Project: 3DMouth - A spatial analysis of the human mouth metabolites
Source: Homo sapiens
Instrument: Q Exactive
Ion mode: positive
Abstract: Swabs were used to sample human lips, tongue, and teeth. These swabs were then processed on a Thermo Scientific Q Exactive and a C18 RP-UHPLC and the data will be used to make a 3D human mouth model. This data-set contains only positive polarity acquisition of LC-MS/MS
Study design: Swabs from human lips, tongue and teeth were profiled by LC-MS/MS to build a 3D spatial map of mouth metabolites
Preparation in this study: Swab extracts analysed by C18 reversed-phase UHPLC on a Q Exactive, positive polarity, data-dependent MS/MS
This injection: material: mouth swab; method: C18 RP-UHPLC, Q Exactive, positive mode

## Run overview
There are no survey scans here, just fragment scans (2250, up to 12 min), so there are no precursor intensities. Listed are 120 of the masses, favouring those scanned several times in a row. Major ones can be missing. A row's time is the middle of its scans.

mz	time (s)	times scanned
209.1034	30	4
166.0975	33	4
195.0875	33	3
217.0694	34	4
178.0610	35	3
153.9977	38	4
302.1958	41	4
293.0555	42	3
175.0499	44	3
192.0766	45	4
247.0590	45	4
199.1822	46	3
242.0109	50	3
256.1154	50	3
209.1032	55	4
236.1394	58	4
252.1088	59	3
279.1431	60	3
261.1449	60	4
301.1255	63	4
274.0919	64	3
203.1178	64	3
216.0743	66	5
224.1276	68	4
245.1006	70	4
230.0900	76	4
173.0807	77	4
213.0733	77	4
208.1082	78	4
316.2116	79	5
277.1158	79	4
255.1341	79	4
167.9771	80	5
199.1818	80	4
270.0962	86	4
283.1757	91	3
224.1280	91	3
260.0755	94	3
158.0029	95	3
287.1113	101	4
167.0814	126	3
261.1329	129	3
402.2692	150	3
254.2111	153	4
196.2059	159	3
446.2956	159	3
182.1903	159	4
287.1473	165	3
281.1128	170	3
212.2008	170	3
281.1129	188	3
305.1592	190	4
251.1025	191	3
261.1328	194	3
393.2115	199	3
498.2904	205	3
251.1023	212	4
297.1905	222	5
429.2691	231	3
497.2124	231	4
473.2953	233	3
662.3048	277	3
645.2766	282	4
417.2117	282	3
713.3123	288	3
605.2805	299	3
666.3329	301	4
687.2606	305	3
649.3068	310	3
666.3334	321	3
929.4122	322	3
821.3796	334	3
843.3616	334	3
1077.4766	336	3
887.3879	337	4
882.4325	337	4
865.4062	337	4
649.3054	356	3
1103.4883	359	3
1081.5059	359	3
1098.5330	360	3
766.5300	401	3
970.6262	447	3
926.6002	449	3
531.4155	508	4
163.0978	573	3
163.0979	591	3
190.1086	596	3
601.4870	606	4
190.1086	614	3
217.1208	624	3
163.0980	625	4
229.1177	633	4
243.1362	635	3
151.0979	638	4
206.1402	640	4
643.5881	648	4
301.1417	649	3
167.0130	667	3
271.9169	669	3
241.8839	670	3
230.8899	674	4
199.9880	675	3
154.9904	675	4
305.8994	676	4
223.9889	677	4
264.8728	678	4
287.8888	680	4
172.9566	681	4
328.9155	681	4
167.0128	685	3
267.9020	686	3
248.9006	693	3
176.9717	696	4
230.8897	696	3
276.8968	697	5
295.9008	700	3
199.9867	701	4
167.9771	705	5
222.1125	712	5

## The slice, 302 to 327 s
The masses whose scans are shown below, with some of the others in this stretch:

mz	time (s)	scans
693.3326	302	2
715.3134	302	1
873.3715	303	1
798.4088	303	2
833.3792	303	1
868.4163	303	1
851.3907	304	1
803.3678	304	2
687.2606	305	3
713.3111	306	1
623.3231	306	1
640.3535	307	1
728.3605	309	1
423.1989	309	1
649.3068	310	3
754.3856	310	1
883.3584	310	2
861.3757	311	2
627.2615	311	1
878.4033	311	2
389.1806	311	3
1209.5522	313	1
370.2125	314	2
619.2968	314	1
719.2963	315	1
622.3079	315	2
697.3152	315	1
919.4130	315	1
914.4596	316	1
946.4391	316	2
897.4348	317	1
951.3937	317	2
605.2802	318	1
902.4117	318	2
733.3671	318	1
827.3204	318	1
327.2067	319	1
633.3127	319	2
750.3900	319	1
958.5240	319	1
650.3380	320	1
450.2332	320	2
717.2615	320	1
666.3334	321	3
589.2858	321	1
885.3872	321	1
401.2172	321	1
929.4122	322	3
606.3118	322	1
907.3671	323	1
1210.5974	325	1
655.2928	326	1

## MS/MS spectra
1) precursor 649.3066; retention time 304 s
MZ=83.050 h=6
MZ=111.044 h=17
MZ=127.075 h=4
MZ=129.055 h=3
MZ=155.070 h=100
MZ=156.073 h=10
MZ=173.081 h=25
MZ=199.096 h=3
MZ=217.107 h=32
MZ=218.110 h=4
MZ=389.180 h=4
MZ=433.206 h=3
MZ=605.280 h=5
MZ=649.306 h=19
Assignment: Tentative composition C30H49O15+.
Ranked candidates for C30H48O15 [M+H]+:
  O=C1CCCCC(=O)OCCOCCOC(=O)CCCCC(=O)OCCOCCOC(=O)CCCCC(=O)OCCOCCO1 (in silico) (22%)
  other (78%)
Peak formulas, by exact mass:
  83.050 C5H7O+
  111.044 C6H7O2+
  127.075 C7H11O2+
  155.070 C8H11O3+
  173.081 C8H13O4+
  217.107 C10H17O5+
  389.180 C18H29O9+
  605.280 C28H45O14+
  649.306 C30H49O15+ precursor

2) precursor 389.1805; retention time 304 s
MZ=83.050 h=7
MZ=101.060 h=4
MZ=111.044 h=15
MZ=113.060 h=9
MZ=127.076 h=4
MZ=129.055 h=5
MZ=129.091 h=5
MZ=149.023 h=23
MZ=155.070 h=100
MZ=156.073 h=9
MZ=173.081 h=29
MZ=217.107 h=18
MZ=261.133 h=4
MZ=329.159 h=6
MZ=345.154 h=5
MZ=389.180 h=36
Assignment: Tentatively 1,4,7,14,17-pentaoxacyclotricosane-8,13,18,23-tetrone, O=C1CCCCC(=O)OCCOC(=O)CCCCC(=O)OCCOCCO1 (C18H28O9, [M+H]+).
Ranked candidates for C18H28O9 [M+H]+:
  1,4,7,14,17-pentaoxacyclotricosane-8,13,18,23-tetrone, O=C1CCCCC(=O)OCCOC(=O)CCCCC(=O)OCCOCCO1 (65%)
  other (35%)
Peak formulas, by exact mass:
  83.050 C5H7O+
  111.044 C6H7O2+
  113.060 C6H9O2+
  129.055 C6H9O3+
  129.091 C7H13O2+
  149.023 C8H5O3+
  155.070 C8H11O3+
  173.081 C8H13O4+
  217.107 C10H17O5+
  261.133 C12H21O6+
  329.159 C16H25O7+
  345.154 C16H25O8+
  389.180 C18H29O9+ precursor

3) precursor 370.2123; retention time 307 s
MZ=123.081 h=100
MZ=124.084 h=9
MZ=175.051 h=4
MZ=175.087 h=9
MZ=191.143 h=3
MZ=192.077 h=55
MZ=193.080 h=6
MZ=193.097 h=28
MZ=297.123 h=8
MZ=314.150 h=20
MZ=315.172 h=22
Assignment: C21H28N3O3+; most likely C21H27N3O3 as [M+H]+. No structure assigned.
Peak formulas, by exact mass:
  123.081 C8H11O+
  175.087 C10H11N2O+
  192.077 C9H10N3O2+
  193.097 C10H13N2O2+
  297.123 C17H17N2O3+
  314.150 C17H20N3O3+
  315.172 C18H23N2O3+

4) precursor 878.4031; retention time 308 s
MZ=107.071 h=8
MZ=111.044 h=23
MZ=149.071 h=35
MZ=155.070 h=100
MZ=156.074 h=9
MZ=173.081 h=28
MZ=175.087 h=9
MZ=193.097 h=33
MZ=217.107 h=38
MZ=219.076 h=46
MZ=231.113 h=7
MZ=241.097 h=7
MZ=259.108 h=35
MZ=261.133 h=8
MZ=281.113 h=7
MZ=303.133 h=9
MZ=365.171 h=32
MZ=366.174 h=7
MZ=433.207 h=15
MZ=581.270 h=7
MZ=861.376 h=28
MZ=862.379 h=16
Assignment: Tentative composition C41H60N5O16+.
Peak formulas, by exact mass:
  107.071 C4H11O3+
  111.044 C6H7O2+
  149.071 C8H9N2O+
  155.070 C8H11O3+
  173.081 C8H13O4+
  193.097 C10H13N2O2+
  219.076 C11H11N2O3+
  231.113 C13H15N2O2+
  241.097 C14H13N2O2+
  259.108 C14H15N2O3+
  281.113 C13H17N2O5+
  303.133 C16H19N2O4+
  861.376 C41H57N4O16+
  862.379 C40H56N5O16+

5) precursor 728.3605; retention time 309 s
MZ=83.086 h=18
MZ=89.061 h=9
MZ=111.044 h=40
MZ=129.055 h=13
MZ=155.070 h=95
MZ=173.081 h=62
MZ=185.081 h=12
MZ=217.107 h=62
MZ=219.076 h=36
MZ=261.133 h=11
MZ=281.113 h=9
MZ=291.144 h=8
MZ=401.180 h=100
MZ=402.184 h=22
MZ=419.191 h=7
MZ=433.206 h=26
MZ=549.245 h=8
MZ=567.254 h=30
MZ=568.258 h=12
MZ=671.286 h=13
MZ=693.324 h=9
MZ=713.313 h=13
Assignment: Low-mass fragments fit 89.061 C4H9O2+, 83.086 C6H11+. Ranked ion formulas (unconfirmed): C46H50NO7+, score 0.09. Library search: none.

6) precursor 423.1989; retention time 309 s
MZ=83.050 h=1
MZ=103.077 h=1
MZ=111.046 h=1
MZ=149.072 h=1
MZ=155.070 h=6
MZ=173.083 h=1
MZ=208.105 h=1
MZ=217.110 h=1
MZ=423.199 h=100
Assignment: C20H32NaO8+; most likely C20H32O8 as [M+Na]+. No structure assigned. This ion alone may not settle the call.
Peak formulas, by exact mass:
  83.050 C5H7O+
  103.077 C5H11O2+
  111.046 C6H7O2+
  155.070 C8H11O3+
  423.199 C20H32NaO8+ precursor

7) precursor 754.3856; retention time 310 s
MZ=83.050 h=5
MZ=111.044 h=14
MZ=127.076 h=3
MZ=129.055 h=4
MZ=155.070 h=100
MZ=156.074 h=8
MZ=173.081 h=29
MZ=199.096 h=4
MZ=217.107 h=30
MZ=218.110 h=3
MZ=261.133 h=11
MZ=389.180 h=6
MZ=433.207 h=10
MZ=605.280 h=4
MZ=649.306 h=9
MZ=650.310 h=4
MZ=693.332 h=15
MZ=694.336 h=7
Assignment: C34H60NO17+; most likely C34H56O17 as [M+NH4]+. No structure assigned.
Peak formulas, by exact mass:
  83.050 C5H7O+
  111.044 C6H7O2+
  155.070 C8H11O3+
  173.081 C8H13O4+
  217.107 C10H17O5+
  261.133 C12H21O6+
  389.180 C18H29O9+
  433.207 C20H33O10+
  649.306 C30H49O15+
  693.332 C32H53O16+

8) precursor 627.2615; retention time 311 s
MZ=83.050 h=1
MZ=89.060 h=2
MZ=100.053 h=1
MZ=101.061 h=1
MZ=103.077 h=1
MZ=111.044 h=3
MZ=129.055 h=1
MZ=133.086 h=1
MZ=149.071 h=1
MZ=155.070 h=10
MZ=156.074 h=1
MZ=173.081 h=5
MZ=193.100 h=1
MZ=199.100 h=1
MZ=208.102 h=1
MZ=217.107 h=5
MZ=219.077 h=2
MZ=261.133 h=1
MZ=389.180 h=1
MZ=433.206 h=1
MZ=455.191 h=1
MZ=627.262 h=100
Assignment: Tentative composition C28H44NaO14+. This ion alone may not settle the call.
Peak formulas, by exact mass:
  83.050 C5H7O+
  89.060 C4H9O2+
  101.061 C5H9O2+
  103.077 C5H11O2+
  111.044 C6H7O2+
  129.055 C6H9O3+
  155.070 C8H11O3+
  173.081 C8H13O4+
  627.262 C28H44NaO14+ precursor

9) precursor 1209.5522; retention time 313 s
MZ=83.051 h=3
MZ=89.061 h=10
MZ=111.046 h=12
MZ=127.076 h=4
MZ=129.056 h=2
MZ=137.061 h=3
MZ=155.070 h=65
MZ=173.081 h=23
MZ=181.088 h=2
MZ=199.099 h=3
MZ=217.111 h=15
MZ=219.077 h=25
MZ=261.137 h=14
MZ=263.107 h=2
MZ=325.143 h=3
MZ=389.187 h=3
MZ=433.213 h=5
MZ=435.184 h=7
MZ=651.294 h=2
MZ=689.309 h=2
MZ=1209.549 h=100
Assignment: Tentative composition C56H89O28+. This ion alone may not settle the call.
Peak formulas, by exact mass:
  83.051 C5H7O+
  89.061 C4H9O2+
  111.046 C6H7O2+
  127.076 C7H11O2+
  155.070 C8H11O3+
  173.081 C8H13O4+
  325.143 C20H21O4+
  1209.549 C56H89O28+ precursor

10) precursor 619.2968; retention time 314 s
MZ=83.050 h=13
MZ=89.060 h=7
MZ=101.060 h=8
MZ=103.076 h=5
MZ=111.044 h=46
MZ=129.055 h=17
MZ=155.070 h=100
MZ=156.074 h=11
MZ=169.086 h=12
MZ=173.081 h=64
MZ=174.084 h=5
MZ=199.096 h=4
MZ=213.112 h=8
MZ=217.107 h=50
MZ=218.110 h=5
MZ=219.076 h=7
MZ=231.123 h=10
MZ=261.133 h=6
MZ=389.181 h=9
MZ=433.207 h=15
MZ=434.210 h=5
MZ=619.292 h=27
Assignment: Tentative composition C29H47O14+. This ion alone may not settle the call.
Peak formulas, by exact mass:
  83.050 C5H7O+
  89.060 C4H9O2+
  101.060 C5H9O2+
  103.076 C5H11O2+
  111.044 C6H7O2+
  129.055 C6H9O3+
  155.070 C8H11O3+
  169.086 C9H13O3+
  173.081 C8H13O4+
  199.096 C10H15O4+
  213.112 C11H17O4+
  217.107 C10H17O5+
  231.123 C11H19O5+
  261.133 C12H21O6+
  389.181 C18H29O9+
  433.207 C20H33O10+
  619.292 C29H47O14+ precursor

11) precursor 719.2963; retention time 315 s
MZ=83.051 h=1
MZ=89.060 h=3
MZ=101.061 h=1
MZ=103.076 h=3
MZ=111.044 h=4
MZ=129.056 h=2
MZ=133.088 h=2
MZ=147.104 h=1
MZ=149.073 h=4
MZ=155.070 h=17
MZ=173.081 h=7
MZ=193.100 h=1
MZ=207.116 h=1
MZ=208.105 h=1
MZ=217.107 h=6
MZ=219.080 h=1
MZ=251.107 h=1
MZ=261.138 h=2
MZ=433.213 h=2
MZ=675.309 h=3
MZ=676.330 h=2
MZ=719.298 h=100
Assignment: Precursor loses CO2 to 675.309. Low-mass fragments fit 101.061 C5H9O2+, 89.060 C4H9O2+, 83.051 C5H7O+. Commonly read as 89.060 (polyethylene glycol unit), though other structures fit. No confident formula. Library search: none.

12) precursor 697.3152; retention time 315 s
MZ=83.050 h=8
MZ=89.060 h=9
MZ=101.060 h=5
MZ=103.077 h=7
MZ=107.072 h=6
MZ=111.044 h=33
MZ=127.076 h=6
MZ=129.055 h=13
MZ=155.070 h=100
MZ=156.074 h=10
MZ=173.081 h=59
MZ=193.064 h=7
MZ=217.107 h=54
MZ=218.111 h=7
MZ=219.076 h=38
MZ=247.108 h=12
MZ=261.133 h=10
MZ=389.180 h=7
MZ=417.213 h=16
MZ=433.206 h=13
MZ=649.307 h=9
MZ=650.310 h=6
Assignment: Low-mass fragments fit 103.077 C5H11O2+, 89.060 C4H9O2+. No confident formula. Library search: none.

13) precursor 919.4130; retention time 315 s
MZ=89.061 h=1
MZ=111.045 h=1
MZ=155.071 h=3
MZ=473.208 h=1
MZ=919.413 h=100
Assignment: C41H68NaO21+; most likely C41H68O21 as [M+Na]+. No structure assigned. This ion alone may not settle the call.
Peak formulas, by exact mass:
  89.061 C4H9O2+
  111.045 C6H7O2+
  155.071 C8H11O3+
  919.413 C41H68NaO21+ precursor

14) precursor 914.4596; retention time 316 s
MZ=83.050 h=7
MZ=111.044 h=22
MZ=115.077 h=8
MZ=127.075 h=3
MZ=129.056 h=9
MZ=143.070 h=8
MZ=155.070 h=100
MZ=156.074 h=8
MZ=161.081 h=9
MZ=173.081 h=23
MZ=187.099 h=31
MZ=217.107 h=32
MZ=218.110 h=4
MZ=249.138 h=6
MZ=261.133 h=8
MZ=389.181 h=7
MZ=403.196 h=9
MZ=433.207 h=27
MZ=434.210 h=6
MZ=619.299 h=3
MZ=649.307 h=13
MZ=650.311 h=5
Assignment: Comes out with scan 13, and the two masses fit one molecule, C41H68O21, as [M+Na]+ there and [M+NH4]+ here. So this ion is probably C41H72NO21+.
Peak formulas, by exact mass:
  83.050 C5H7O+
  111.044 C6H7O2+
  115.077 C6H11O2+
  129.056 C6H9O3+
  143.070 C7H11O3+
  155.070 C8H11O3+
  161.081 C7H13O4+
  173.081 C8H13O4+
  217.107 C10H17O5+
  261.133 C12H21O6+
  389.181 C18H29O9+
  403.196 C19H31O9+
  433.207 C20H33O10+
  649.307 C30H49O15+

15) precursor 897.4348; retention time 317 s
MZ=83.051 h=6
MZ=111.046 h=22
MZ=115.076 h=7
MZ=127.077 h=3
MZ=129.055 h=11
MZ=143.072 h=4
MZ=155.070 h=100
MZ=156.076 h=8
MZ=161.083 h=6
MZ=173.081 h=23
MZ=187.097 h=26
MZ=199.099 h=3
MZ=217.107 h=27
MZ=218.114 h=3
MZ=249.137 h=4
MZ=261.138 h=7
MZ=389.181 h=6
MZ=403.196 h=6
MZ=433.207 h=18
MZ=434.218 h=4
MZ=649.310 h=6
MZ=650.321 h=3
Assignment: Elutes with scan 13, and together they fit one molecule, C41H68O21, as [M+Na]+ there and [M+H]+ here. That would make the ion C41H69O21+.
Peak formulas, by exact mass:
  83.051 C5H7O+
  111.046 C6H7O2+
  115.076 C6H11O2+
  129.055 C6H9O3+
  155.070 C8H11O3+
  173.081 C8H13O4+
  187.097 C9H15O4+
  217.107 C10H17O5+
  389.181 C18H29O9+
  403.196 C19H31O9+
  433.207 C20H33O10+
  649.310 C30H49O15+

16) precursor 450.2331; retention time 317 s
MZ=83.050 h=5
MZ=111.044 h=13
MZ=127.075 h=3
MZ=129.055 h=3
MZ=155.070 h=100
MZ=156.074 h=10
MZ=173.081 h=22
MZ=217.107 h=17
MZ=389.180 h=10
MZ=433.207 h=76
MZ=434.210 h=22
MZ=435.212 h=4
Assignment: [M+NH4]+ of C20H32O10, probably 1,4,7,14,17,20-hexaoxacyclohexacosane-8,13,21,26-tetrone, O=C1CCCCC(=O)OCCOCCOC(=O)CCCCC(=O)OCCOCCO1.
Ranked candidates for C20H32O10 [M+NH4]+:
  1,4,7,14,17,20-hexaoxacyclohexacosane-8,13,21,26-tetrone, O=C1CCCCC(=O)OCCOCCOC(=O)CCCCC(=O)OCCOCCO1 (74%)
  other (26%)
Peak formulas, by exact mass:
  83.050 C5H7O+
  111.044 C6H7O2+
  155.070 C8H11O3+
  173.081 C8H13O4+
  217.107 C10H17O5+
  389.180 C18H29O9+
  433.207 C20H33O10+

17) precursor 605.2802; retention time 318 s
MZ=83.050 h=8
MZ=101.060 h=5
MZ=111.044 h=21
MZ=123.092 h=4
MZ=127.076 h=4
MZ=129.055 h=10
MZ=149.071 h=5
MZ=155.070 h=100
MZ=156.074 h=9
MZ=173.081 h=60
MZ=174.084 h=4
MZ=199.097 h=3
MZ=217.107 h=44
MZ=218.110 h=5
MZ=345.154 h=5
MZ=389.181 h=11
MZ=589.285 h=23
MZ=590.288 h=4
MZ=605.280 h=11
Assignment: C28H45O14+; most likely C28H44O14 as [M+H]+. No structure assigned.
Peak formulas, by exact mass:
  83.050 C5H7O+
  101.060 C5H9O2+
  111.044 C6H7O2+
  127.076 C7H11O2+
  129.055 C6H9O3+
  155.070 C8H11O3+
  173.081 C8H13O4+
  217.107 C10H17O5+
  345.154 C16H25O8+
  389.181 C18H29O9+
  605.280 C28H45O14+ precursor

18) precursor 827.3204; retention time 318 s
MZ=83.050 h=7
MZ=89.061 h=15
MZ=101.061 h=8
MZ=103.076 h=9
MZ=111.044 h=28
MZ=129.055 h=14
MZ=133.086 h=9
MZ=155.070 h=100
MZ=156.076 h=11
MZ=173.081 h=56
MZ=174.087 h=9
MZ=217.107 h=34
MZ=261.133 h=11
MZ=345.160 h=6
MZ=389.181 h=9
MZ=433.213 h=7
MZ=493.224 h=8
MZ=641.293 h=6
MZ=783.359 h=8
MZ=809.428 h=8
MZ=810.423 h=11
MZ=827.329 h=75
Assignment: Low-mass fragments fit 101.061 C5H9O2+, 89.061 C4H9O2+, 83.050 C5H7O+. Commonly read as 89.061 (polyethylene glycol unit), though other structures fit. No confident formula. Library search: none.

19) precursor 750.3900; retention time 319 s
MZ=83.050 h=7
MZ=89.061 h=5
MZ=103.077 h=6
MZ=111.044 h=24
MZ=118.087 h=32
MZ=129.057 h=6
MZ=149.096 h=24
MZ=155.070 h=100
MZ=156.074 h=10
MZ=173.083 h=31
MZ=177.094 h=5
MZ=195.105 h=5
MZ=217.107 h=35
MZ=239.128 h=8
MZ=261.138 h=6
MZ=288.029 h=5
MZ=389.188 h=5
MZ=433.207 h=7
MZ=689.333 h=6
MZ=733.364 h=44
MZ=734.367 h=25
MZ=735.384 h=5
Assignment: Precursor loses NH3 to 733.364. Ranked ion formulas (unconfirmed): C35H60NO16+, score 0.52. If C35H60NO16+: assigned product ions: 734.367 C34H56NO16+, 733.364 C35H57O16+, 433.207 C20H33O10+, 389.188 C29H25O+, 239.128 C13H19O4+, 217.107 C10H17O5+, 155.070 C8H11O3+, 149.096 C10H13O+, 111.044 C6H7O2+, 103.077 C5H11O2+, 89.061 C4H9O2+, 83.050 C5H7O+. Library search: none.

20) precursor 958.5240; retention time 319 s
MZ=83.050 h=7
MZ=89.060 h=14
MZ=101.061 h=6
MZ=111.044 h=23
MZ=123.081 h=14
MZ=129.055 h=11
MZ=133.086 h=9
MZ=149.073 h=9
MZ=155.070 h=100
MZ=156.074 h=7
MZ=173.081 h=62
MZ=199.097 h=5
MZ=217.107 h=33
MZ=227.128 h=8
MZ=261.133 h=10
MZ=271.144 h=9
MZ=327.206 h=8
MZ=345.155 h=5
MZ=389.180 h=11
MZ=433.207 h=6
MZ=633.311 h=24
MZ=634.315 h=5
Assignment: Low-mass fragments fit 101.061 C5H9O2+, 89.060 C4H9O2+. No confident formula. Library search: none.

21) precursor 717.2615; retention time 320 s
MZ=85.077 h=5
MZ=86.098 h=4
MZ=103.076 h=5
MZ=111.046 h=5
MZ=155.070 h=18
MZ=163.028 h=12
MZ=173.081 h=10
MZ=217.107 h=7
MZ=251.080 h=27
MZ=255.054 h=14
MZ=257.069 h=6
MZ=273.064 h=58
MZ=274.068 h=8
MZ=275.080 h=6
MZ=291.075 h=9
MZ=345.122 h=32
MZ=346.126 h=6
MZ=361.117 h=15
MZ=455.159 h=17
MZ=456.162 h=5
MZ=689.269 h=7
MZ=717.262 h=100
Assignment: Precursor loses CO to 689.269. Low-mass fragments fit 111.046 C6H7O2+, 86.098 C5H12N+, 85.077 C4H9N2+. No confident formula. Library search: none.

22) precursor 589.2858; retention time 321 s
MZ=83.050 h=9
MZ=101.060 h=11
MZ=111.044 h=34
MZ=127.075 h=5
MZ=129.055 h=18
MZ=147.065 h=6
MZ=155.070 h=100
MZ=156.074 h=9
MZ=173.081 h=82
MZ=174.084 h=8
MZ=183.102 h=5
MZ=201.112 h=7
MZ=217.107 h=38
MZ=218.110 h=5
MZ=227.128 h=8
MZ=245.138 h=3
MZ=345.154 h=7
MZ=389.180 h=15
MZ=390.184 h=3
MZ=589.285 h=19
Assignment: Tentative composition C28H45O13+.
Peak formulas, by exact mass:
  83.050 C5H7O+
  101.060 C5H9O2+
  111.044 C6H7O2+
  127.075 C7H11O2+
  129.055 C6H9O3+
  147.065 C6H11O4+
  155.070 C8H11O3+
  173.081 C8H13O4+
  183.102 C10H15O3+
  201.112 C10H17O4+
  217.107 C10H17O5+
  227.128 C12H19O4+
  345.154 C16H25O8+
  389.180 C18H29O9+
  589.285 C28H45O13+ precursor

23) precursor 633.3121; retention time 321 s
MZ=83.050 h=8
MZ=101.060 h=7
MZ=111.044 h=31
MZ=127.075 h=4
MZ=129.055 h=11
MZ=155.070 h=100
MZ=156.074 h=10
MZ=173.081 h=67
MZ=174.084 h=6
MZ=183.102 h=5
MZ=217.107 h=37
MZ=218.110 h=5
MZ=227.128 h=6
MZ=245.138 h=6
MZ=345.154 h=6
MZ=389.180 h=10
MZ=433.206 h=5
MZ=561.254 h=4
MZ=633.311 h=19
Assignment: Tentative composition C30H49O14+.
Peak formulas, by exact mass:
  83.050 C5H7O+
  101.060 C5H9O2+
  111.044 C6H7O2+
  129.055 C6H9O3+
  155.070 C8H11O3+
  173.081 C8H13O4+
  183.102 C10H15O3+
  217.107 C10H17O5+
  227.128 C12H19O4+
  245.138 C12H21O5+
  345.154 C16H25O8+
  389.180 C18H29O9+
  433.206 C20H33O10+
  633.311 C30H49O14+ precursor

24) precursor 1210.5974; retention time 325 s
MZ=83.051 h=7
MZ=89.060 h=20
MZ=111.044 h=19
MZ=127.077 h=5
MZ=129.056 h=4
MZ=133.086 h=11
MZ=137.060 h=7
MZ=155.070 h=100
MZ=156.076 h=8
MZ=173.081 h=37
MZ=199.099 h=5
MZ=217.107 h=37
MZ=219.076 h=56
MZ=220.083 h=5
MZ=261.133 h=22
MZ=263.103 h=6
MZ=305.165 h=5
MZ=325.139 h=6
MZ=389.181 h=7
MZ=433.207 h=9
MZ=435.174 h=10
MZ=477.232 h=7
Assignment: Low-mass fragments fit 89.060 C4H9O2+, 83.051 C5H7O+. Commonly read as 89.060 (polyethylene glycol unit), though other structures fit. No confident formula. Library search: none.

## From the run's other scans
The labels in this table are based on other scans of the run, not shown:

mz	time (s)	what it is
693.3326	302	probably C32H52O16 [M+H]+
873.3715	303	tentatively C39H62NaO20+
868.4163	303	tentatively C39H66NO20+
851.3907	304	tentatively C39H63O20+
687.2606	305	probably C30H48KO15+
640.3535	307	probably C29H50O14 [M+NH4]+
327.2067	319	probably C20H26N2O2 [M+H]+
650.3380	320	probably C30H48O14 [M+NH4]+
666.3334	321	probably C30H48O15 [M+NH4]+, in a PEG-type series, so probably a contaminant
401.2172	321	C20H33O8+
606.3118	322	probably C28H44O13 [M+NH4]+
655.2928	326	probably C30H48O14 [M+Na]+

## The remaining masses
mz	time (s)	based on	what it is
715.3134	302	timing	probably [M+Na]+ of the molecule that gives 693.3326 (C32H52O16)
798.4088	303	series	likely an ethoxylated polymer, one of a series 44.026 Da apart in neutral mass
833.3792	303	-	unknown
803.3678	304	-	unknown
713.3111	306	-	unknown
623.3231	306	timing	probably [M+H]+ of the molecule that gives 640.3535 (C29H50O14)
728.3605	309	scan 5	unknown
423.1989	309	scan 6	probably C20H32O8 [M+Na]+
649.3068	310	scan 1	tentatively C30H49O15+
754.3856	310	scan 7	probably C34H56O17 [M+NH4]+, in a PEG-type series, so probably a contaminant
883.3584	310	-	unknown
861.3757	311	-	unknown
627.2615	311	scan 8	tentatively C28H44NaO14+
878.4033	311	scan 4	tentatively C41H60N5O16+
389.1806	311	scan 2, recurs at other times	tentatively 1,4,7,14,17-pentaoxacyclotricosane-8,13,18,23-tetrone, C18H28O9 [M+H]+, usually a lab contaminant (perhaps background, or a peak's tail)
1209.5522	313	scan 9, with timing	probably [2M+H]+ of the molecule that gives 605.2802 (C28H44O14)
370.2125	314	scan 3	probably C21H27N3O3 [M+H]+
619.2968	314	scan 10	tentatively C29H47O14+
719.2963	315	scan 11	unknown
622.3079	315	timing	probably [M+NH4]+ of the molecule that gives 605.2802 (C28H44O14)
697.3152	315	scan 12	unknown
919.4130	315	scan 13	probably C41H68O21 [M+Na]+
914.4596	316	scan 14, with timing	probably [M+NH4]+ of the molecule that gives 919.4130 (C41H68O21)
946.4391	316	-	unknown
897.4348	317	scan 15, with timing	probably [M+H]+ of the molecule that gives 919.4130 (C41H68O21)
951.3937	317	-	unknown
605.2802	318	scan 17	probably C28H44O14 [M+H]+
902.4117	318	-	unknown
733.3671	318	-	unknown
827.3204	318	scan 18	unknown
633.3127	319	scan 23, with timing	probably [M+H]+ of the molecule that gives 650.3380 (C30H48O14)
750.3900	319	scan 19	unknown
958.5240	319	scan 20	unknown
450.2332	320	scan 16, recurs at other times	likely 1,4,7,14,17,20-hexaoxacyclohexacosane-8,13,21,26-tetrone, C20H32O10 [M+NH4]+, usually a lab contaminant (perhaps background, or a peak's tail)
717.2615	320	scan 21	unknown
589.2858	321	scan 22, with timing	probably [M+H]+ of the molecule that gives 606.3118 (C28H44O13)
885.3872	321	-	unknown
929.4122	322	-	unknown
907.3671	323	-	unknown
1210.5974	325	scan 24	unknown

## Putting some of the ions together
- At 302 s, 2 masses probably come from one molecule, C32H52O16: 693.3326 [M+H]+ and 715.3134 [M+Na]+.
- At 307 s, 2 masses probably come from one molecule, C29H50O14: 640.3535 [M+NH4]+ and 623.3231 [M+H]+.
- At 315 s, 3 masses probably come from one molecule, C41H68O21: 919.4130 [M+Na]+, 897.4348 [M+H]+ and 914.4596 [M+NH4]+.
- At 318 s, 3 masses probably come from one molecule, C28H44O14: 605.2802 [M+H]+, 622.3079 [M+NH4]+ and 1209.5522 [2M+H]+.
- At 320 s, 2 masses probably come from one molecule, C30H48O14: 650.3380 [M+NH4]+ and 633.3127 [M+H]+.
- At 322 s, 2 masses probably come from one molecule, C28H44O13: 606.3118 [M+NH4]+ and 589.2858 [M+H]+.